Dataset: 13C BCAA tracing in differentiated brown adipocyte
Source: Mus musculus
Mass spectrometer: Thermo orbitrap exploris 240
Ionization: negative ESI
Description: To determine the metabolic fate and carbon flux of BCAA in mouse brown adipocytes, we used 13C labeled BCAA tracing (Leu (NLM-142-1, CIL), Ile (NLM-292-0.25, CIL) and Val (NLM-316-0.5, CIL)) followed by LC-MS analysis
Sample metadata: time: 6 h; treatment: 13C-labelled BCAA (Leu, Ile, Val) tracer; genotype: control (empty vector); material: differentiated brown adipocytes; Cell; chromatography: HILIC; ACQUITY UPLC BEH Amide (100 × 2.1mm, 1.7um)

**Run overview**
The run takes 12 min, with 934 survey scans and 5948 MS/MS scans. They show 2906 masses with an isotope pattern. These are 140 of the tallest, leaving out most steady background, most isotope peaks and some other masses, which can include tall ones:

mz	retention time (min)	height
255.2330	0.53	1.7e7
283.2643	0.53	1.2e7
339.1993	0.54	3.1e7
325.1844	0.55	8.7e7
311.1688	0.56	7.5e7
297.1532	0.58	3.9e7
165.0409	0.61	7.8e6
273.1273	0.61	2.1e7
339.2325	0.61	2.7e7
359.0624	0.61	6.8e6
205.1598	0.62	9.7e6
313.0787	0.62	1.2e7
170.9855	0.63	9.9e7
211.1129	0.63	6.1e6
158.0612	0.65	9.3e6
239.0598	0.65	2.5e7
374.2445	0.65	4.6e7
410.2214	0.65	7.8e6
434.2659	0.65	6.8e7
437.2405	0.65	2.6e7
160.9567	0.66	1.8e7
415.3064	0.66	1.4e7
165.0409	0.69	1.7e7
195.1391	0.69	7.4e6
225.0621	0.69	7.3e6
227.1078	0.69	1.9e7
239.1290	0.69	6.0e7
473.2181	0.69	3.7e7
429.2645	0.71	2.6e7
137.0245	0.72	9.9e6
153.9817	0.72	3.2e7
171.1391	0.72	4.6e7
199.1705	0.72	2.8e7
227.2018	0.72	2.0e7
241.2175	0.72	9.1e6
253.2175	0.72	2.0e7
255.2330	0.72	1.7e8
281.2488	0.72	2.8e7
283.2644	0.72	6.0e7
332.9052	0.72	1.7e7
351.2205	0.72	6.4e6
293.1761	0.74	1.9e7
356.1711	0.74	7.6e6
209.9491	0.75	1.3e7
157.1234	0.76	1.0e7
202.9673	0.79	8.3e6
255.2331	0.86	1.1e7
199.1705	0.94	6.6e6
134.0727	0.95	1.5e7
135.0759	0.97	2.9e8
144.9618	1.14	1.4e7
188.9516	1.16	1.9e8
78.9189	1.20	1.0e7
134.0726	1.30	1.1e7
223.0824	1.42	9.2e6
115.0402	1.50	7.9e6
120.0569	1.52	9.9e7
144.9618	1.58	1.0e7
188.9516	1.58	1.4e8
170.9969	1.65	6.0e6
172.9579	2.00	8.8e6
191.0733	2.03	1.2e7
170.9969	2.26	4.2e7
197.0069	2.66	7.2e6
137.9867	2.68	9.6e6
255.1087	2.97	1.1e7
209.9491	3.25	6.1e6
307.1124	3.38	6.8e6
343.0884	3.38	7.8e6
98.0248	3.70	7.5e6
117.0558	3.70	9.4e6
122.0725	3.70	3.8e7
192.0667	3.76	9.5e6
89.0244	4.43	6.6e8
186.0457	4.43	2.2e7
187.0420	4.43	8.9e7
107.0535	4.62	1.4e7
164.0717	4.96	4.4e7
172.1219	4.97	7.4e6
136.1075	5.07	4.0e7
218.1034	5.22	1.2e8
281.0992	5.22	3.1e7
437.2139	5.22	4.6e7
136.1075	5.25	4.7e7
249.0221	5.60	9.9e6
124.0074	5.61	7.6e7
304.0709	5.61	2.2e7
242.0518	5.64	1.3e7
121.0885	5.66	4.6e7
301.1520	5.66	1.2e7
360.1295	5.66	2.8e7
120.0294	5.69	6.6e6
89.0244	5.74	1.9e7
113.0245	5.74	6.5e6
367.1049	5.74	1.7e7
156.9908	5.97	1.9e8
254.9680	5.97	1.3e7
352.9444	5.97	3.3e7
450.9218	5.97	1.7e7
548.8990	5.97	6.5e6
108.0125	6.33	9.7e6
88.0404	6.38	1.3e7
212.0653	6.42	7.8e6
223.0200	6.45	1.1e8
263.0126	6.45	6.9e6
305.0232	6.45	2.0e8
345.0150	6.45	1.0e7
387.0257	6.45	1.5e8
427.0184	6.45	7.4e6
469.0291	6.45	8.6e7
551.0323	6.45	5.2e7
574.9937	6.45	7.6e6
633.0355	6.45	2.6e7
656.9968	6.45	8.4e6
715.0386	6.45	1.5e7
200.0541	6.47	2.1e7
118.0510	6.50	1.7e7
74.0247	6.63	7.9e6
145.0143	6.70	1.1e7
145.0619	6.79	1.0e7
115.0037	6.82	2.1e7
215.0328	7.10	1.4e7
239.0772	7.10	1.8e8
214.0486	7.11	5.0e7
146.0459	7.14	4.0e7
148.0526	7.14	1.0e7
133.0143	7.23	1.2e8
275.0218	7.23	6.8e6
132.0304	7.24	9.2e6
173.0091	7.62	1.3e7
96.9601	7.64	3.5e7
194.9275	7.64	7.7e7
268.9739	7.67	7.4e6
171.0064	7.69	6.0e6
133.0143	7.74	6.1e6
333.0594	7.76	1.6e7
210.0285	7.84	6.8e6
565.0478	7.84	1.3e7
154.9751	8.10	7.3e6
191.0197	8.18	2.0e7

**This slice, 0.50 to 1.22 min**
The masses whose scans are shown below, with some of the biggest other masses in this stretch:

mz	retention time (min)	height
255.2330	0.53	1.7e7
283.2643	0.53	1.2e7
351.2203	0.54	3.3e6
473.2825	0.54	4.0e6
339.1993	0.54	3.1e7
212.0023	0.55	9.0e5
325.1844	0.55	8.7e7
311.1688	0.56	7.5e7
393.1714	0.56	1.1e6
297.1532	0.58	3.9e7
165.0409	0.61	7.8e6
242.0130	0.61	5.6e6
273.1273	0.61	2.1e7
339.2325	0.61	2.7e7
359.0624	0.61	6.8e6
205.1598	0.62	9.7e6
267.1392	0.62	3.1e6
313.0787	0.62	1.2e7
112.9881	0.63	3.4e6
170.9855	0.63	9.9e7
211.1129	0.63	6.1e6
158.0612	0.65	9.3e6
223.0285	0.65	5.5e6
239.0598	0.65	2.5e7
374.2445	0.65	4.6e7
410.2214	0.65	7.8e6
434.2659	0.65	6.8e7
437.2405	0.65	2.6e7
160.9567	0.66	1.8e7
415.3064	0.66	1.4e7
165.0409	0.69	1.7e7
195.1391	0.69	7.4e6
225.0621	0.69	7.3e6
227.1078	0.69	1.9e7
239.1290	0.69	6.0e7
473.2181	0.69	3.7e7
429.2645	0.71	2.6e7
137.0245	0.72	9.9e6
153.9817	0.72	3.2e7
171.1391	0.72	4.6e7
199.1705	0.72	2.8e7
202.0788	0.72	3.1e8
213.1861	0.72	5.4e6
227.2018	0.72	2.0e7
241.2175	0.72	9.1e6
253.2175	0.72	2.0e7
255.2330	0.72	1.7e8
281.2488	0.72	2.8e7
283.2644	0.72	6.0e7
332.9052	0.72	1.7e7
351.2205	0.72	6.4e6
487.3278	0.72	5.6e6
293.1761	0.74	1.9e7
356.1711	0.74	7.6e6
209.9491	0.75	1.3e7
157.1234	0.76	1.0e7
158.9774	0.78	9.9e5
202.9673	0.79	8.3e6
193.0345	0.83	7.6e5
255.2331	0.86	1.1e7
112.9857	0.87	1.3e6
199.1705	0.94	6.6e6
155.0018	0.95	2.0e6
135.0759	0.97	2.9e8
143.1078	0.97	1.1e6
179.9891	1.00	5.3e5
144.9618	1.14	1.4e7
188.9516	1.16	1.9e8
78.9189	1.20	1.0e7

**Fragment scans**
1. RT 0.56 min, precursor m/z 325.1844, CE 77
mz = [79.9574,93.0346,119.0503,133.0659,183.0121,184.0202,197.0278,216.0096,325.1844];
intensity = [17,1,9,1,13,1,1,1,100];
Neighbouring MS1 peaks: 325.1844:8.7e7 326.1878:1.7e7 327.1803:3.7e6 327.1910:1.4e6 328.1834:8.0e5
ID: The ion is C18H29O3S-. (p = 1.00).
Assigned peaks:
93.0346 C6H5O-
119.0503 C8H7O-
183.0121 C8H7O3S-
197.0278 C9H9O3S-
325.1844 C18H29O3S- (precursor)

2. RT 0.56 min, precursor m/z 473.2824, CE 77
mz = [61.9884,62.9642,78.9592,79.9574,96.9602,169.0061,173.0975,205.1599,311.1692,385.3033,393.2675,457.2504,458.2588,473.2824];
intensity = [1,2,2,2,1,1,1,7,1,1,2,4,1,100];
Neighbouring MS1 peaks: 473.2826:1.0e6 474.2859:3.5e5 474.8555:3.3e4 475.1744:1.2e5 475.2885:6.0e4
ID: Ion C28H42O4P-, likely [M-H]- of C28H43O4P; structure open. (p = 0.93).
Assigned peaks:
78.9592 O3P-
169.0061 C7H6O3P-
173.0975 C12H13O-
205.1599 C14H21O-
457.2504 C27H38O4P-
473.2824 C28H42O4P- (precursor)
Candidates for C28H43O4P [M-H]-, with the chance of each:
0.46 bis(2,4-ditert-butylphenyl) hydrogen phosphate, CC(C)(C)c1ccc(OP(=O)(O)Oc2ccc(C(C)(C)C)cc2C(C)(C)C)c(C(C)(C)C)c1
0.09 bis(3,5-ditert-butyl-4-hydroxyphenyl)phosphinic acid, CC(C)(C)c1cc(P(=O)(O)c2cc(C(C)(C)C)c(O)c(C(C)(C)C)c2)cc(C(C)(C)C)c1O
0.06 CC(C)(C)CC(C)(C)c1ccc(OP(=O)(O)Oc2ccc(C(C)(C)CC(C)(C)C)cc2)cc1
0.03 bis(3,5-ditert-butylphenyl) hydrogen phosphate, CC(C)(C)c1cc(OP(=O)(O)Oc2cc(C(C)(C)C)cc(C(C)(C)C)c2)cc(C(C)(C)C)c1
0.36 other

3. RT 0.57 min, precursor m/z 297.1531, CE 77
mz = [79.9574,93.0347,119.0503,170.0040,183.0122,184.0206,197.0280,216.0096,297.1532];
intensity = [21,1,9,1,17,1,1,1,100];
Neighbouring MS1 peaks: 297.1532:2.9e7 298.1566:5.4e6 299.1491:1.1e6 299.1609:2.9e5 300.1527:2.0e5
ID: The ion is C16H25O3S-. (p = 1.00).
Assigned peaks:
93.0347 C6H5O-
119.0503 C8H7O-
183.0122 C8H7O3S-
197.0280 C9H9O3S-
297.1532 C16H25O3S- (precursor)

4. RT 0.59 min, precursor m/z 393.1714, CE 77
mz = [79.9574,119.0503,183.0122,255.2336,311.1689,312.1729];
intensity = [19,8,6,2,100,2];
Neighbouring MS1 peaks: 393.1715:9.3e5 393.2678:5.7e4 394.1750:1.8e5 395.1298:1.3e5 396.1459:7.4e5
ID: Ion C19H30NaO5S-, likely [M-H+HCOONa]- of C18H30O3S; structure open. This ion alone may not settle the call. (p = 0.92).
Assigned peaks:
119.0503 C8H7O-
183.0122 C8H7O3S-
311.1689 C17H27O3S-

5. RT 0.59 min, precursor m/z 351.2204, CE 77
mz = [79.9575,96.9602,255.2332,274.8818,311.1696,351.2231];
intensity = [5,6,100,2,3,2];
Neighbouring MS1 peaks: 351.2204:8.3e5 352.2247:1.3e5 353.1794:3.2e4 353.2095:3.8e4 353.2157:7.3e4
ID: Tentative composition C17H35O5S-. This ion alone may not settle the call. (p = 0.74).
Assigned peaks:
96.9602 HO4S-
255.2332 C16H31O2-
351.2231 C17H35O5S- (precursor)

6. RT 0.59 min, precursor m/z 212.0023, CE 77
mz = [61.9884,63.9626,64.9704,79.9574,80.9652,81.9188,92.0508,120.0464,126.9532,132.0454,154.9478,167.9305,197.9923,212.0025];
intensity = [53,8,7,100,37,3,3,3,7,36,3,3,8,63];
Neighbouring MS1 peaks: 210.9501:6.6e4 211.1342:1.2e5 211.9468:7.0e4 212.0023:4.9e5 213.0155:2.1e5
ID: The ion is C8H6NO4S-. (p = 1.00).
Assigned peaks:
64.9704 HO2S-
80.9652 HO3S-
132.0454 C8H6NO-
212.0025 C8H6NO4S- (precursor)

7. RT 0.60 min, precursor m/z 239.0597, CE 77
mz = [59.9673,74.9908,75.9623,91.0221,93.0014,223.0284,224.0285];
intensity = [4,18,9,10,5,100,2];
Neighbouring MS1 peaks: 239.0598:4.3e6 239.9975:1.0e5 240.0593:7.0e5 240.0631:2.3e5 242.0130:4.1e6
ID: Ranked ion formulas (unconfirmed): C8H15O6S-, score 0.84. If right, neutral C8H16O6S, [M-H]-. If C8H15O6S-: peaks explained: 223.0284 C7H11O6S-, 93.0014 C2H5O2S-, 91.0221 C3H7OS-, 74.9908 C2H3OS-. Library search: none.

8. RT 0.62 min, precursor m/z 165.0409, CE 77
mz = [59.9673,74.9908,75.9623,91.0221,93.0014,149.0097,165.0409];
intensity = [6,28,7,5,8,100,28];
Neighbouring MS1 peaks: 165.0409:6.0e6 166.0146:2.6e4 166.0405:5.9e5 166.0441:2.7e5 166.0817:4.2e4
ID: Ranked ion formulas (unconfirmed): C6H13OS2-, score 0.70. If right, neutral C6H14OS2, [M-H]-. If C6H13OS2-: fragment formulas: 149.0097 C5H9OS2-, 91.0221 C3H7OS-, 74.9908 C2H3OS-. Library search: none.

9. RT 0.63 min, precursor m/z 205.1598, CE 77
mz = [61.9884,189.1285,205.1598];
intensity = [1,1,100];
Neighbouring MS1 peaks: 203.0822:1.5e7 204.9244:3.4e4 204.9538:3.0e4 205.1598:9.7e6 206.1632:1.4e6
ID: The ion is C14H21O-. (p = 0.99).
Assigned peaks:
189.1285 C13H17O-
205.1598 C14H21O- (precursor)

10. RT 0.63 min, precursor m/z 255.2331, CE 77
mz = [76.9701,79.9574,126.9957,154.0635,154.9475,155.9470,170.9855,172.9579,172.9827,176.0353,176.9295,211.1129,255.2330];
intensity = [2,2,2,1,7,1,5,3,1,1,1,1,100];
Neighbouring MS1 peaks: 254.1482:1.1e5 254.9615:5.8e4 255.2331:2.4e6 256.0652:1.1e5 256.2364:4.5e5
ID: Ion C16H31O2-, likely [M-H]- of C16H32O2; structure open.

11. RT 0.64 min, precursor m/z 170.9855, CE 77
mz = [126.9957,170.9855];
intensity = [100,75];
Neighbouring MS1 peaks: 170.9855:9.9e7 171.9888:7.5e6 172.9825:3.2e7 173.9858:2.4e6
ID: Ion C7H4ClO3-, likely [M-H]- of C7H5ClO3; structure open. (p = 1.00). Likely class: Benzene and substituted derivatives.
Assigned peaks:
126.9957 C6H4ClO-
170.9855 C7H4ClO3- (precursor)
Candidates for C7H5ClO3 [M-H]-, with the chance of each:
0.29 5-chlorosalicylic acid, O=C(O)c1cc(Cl)ccc1O
0.06 4-Chlorosalicylic acid, O=C(O)c1ccc(Cl)cc1O
0.05 3-chloro-2-hydroxybenzoic acid, O=C(O)c1cccc(Cl)c1O
0.60 other

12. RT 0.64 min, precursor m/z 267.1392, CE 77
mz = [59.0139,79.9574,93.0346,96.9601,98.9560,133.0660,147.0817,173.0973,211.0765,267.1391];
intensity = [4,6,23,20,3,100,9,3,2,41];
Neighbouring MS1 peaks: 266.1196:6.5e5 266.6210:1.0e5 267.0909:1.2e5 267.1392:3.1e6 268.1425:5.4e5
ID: The ion is C18H19O2-. (p = 0.99).
Assigned peaks:
59.0139 C2H3O2-
93.0346 C6H5O-
133.0660 C9H9O-
147.0817 C10H11O-
267.1391 C18H19O2- (precursor)

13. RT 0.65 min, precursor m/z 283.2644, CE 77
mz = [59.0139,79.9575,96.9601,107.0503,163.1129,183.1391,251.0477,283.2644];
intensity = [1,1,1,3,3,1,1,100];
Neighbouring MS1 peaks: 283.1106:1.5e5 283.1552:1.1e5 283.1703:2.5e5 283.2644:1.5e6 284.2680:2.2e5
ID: The ion is C18H35O2-. A better scan would help confirm this.

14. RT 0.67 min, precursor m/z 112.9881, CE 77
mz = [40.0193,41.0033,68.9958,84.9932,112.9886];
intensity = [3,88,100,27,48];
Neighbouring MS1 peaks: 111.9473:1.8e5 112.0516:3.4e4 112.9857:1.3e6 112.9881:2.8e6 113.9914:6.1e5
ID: Precursor loses CO to 84.9932. Small ions: 41.0033 C2HO-. No formula scored well. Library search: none.

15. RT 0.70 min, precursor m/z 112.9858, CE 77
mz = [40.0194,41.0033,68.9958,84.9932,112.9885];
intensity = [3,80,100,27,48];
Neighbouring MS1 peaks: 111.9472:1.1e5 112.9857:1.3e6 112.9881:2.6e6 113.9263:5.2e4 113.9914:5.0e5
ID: Precursor loses CO2 to 68.9958. Small ions: 41.0033 C2HO-. No formula scored well. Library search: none.

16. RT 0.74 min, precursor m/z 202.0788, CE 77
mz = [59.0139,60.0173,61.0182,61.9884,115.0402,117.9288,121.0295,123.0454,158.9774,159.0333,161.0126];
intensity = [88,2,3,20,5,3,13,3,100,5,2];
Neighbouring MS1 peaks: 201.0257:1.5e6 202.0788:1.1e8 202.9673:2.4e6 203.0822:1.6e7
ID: No formula scored well. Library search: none.

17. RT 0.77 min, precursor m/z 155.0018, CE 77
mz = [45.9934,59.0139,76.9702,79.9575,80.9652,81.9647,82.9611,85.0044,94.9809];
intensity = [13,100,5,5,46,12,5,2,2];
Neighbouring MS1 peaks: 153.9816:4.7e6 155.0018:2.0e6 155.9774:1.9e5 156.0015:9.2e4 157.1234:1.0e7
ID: Tentative composition C3H7O5S-. This spectrum alone may not be enough to confirm it. (p = 0.84).
Assigned peaks:
59.0139 C2H3O2-
76.9702 CHO2S-
80.9652 HO3S-

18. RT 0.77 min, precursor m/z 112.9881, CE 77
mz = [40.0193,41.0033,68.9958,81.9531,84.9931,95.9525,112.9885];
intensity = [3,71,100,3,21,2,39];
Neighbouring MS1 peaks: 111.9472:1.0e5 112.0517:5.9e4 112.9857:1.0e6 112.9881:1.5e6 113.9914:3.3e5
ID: Precursor loses CO to 84.9931. Small ions: 41.0033 C2HO-. No formula scored well. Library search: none.

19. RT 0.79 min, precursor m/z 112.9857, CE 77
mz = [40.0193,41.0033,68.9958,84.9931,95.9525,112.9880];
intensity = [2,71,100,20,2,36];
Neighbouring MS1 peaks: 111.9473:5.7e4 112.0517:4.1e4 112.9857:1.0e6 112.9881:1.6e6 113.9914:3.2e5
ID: Precursor loses CO2 to 68.9958. Small ions: 41.0033 C2HO-. No formula scored well. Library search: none.

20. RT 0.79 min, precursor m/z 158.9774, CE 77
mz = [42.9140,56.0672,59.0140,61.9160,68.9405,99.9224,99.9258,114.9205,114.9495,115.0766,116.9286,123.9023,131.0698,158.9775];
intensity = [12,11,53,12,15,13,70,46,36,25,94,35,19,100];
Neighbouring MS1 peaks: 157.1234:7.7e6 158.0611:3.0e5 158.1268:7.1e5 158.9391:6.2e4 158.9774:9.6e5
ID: The ion is C7H5Cl2-. Possibly formed in the source. Some main peaks are unassigned, so the spectrum may be mixed.

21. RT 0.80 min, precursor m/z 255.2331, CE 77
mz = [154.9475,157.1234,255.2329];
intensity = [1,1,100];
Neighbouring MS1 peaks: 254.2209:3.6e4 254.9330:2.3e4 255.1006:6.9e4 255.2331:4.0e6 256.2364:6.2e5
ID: Ion C16H31O2-, likely [M-H]- of C16H32O2; structure open. A better scan would help confirm this. (p = 0.70).
Assigned peaks:
157.1234 C9H17O2-
255.2329 C16H31O2- (precursor)

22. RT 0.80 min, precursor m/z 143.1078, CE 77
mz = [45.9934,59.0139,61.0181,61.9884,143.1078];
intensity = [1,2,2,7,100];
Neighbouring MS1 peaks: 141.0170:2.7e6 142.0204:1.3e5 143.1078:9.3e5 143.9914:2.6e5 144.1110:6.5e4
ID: The ion is C8H15O2-.

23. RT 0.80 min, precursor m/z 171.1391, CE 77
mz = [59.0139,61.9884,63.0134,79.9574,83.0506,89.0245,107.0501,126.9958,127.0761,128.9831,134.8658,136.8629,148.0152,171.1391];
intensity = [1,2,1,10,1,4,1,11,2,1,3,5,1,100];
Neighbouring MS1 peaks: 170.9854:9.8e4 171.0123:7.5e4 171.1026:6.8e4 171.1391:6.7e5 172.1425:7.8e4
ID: The ion is C10H19O2-.

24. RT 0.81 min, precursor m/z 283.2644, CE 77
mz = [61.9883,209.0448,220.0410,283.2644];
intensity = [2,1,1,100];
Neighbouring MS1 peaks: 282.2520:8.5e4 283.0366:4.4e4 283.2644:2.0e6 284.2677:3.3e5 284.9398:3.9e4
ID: The ion is C18H35O2-.

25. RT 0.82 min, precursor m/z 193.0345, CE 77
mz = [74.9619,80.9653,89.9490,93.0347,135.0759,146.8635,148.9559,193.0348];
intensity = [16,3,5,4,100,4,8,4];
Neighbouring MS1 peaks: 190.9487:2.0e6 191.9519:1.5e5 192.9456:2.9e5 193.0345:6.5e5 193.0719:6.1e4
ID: Likely inorganic or metal-containing ion. A better scan would help confirm this. (p = 0.78)

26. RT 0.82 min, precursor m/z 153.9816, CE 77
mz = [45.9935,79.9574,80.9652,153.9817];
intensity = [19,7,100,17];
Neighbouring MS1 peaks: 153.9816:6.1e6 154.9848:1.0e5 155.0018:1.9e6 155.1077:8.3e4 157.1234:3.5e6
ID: Likely 2-nitroethanesulfonic acid, O=[N+]([O-])CCS(=O)(=O)O (C2H5NO5S, [M-H]-). (p = 0.80).
Assigned peaks:
80.9652 HO3S-
153.9817 C2H4NO5S- (precursor)
Candidates for C2H5NO5S [M-H]-, with the chance of each:
0.80 2-nitroethanesulfonic acid, O=[N+]([O-])CCS(=O)(=O)O
0.20 other

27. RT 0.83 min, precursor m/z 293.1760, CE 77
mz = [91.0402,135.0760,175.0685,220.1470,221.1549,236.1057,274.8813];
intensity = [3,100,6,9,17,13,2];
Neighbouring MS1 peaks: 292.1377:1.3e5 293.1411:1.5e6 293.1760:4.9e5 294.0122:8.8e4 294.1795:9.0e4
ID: Ion C17H25O4-, likely [M-H]- of C17H26O4; structure open. Some main peaks are unassigned, so the spectrum may be mixed. The spectrum may be mixed.

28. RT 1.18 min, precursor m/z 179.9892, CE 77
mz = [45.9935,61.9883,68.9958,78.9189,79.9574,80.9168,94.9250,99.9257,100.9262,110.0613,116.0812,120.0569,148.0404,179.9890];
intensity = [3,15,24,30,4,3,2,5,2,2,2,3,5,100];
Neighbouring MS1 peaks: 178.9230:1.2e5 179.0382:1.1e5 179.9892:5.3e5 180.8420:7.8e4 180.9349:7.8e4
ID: No formula scored well. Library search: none.

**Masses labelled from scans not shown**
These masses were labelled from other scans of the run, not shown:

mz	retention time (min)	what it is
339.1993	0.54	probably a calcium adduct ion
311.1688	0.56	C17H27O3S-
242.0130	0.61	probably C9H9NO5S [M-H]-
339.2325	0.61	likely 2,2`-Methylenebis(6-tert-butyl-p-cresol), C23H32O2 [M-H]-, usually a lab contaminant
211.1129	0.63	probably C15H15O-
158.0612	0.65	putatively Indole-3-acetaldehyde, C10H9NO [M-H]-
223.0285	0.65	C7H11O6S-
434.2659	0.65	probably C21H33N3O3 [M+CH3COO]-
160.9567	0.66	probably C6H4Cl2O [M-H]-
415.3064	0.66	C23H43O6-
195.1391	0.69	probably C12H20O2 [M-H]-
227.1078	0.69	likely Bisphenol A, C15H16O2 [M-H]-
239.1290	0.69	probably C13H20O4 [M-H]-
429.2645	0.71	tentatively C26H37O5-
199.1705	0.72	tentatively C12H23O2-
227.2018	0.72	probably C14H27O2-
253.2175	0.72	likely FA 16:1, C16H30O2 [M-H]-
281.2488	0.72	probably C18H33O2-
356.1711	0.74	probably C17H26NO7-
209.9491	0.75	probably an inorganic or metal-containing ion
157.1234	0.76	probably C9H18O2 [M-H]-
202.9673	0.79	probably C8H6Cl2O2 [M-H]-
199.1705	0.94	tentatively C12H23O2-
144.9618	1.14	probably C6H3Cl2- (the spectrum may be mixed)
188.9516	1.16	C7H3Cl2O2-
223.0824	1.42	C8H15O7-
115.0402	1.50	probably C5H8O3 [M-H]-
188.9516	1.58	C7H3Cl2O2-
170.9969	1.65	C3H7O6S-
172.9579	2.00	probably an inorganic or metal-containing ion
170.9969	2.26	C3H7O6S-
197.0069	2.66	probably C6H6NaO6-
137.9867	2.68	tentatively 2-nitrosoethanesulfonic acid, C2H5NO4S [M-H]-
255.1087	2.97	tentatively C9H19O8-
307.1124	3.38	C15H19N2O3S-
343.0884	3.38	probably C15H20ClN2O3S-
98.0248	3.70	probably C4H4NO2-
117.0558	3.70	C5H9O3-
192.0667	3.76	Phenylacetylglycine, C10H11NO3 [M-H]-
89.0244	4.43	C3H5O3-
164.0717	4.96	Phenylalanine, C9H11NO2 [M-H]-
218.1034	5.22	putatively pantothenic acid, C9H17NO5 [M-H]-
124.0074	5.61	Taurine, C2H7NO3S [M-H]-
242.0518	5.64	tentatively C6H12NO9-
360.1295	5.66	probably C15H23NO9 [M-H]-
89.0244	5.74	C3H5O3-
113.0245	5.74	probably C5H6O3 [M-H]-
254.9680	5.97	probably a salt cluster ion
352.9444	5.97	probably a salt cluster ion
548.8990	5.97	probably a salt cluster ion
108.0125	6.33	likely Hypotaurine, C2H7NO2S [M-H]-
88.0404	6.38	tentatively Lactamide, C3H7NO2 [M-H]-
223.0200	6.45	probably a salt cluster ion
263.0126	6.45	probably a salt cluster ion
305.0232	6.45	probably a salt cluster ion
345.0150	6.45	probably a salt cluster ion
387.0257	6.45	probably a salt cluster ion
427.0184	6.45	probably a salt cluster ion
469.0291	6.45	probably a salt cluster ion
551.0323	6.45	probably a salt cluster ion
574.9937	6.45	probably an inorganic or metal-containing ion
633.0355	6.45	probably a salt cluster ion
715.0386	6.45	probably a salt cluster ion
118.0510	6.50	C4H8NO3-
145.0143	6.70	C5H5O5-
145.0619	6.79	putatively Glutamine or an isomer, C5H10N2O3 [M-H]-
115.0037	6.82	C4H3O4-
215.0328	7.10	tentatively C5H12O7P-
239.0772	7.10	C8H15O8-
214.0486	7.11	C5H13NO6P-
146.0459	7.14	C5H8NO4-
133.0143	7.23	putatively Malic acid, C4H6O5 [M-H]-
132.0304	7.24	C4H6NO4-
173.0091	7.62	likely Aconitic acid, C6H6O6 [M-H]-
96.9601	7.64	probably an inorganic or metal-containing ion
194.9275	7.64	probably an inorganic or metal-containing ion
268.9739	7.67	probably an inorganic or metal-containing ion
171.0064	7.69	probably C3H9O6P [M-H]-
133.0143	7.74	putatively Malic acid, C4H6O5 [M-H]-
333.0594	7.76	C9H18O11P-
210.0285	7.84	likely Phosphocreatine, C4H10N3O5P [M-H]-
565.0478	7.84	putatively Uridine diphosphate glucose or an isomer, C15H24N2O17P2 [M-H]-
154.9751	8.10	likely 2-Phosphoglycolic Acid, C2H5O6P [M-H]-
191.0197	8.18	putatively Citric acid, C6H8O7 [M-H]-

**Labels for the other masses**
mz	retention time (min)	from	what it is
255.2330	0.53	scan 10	probably C16H32O2 [M-H]-
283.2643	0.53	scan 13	probably C18H35O2-
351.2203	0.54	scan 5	tentatively C17H35O5S-
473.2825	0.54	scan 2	probably C28H43O4P [M-H]-
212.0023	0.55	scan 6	C8H6NO4S-
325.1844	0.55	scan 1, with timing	probably [M-H]- of the molecule that gives 393.1714 (C18H30O3S)
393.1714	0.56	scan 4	probably C18H30O3S [M-H+HCOONa]-
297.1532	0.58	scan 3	C16H25O3S-
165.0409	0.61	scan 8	not assigned
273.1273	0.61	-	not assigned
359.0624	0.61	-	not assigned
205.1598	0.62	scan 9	C14H21O-
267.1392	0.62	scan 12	C18H19O2-
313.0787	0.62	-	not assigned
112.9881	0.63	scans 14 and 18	not assigned
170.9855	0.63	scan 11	probably C7H5ClO3 [M-H]-
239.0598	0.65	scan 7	not assigned
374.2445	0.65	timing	probably [M-H]- of the molecule that gives 434.2659 (C21H33N3O3)
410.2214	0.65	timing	probably [M+Cl]- of the molecule that gives 434.2659 (C21H33N3O3)
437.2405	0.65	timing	probably [M+NO3]- of the molecule that gives 434.2659 (C21H33N3O3)
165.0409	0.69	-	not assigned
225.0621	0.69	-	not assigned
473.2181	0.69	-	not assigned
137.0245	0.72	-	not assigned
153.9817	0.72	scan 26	likely 2-nitroethanesulfonic acid, C2H5NO5S [M-H]-
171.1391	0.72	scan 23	probably C10H19O2-
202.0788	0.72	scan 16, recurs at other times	not assigned (perhaps background, or a peak's tail)
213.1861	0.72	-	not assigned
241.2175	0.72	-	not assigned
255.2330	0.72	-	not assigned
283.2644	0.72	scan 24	probably C18H35O2-
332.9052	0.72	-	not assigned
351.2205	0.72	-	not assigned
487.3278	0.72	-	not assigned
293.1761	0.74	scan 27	probably C17H26O4 [M-H]- (the spectrum may be mixed)
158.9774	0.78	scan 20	probably C7H5Cl2- (the spectrum may be mixed)
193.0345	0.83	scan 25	probably an inorganic or metal-containing ion
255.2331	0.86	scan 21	probably C16H32O2 [M-H]-
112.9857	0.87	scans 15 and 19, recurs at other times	not assigned (perhaps background, or a peak's tail)
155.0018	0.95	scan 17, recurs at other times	tentatively C3H7O5S- (perhaps background, or a peak's tail)
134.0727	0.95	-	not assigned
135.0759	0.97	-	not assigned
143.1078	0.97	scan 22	probably C8H15O2-
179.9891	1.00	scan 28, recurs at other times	not assigned (perhaps background, or a peak's tail)
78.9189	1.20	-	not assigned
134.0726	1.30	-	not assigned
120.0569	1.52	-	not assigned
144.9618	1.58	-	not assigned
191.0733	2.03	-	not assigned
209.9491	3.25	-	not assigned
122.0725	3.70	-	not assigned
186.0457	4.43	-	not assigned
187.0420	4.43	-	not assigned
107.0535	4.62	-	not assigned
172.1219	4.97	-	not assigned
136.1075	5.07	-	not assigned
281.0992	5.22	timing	probably [M+NO3]- of the molecule that gives 218.1034 (putatively pantothenic acid)
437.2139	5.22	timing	probably [2M-H]- of the molecule that gives 218.1034 (putatively pantothenic acid)
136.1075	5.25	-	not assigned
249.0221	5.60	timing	probably [2M-H]- of the molecule that gives 124.0074 (Taurine)
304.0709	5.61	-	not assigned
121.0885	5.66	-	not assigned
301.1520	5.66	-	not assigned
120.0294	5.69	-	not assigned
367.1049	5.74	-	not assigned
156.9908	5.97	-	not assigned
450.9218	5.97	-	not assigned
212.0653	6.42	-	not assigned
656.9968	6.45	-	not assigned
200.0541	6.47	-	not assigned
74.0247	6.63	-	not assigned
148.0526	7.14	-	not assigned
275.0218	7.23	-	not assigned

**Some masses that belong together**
- At 0.56 min, 2 masses probably come from one molecule, C18H30O3S: 393.1714 [M-H+HCOONa]- and 325.1844 [M-H]-.
- At 0.65 min, 4 masses probably come from one molecule, C21H33N3O3: 434.2659 [M+CH3COO]-, 374.2445 [M-H]-, 410.2214 [M+Cl]- and 437.2405 [M+NO3]-.
- At 5.22 min, 3 masses probably come from one molecule, putatively pantothenic acid (C9H17NO5): 218.1034 [M-H]-, 281.0992 [M+NO3]- and 437.2139 [2M-H]-.
- At 5.61 min, 2 masses probably come from one molecule, Taurine (C2H7NO3S): 124.0074 [M-H]- and 249.0221 [2M-H]-.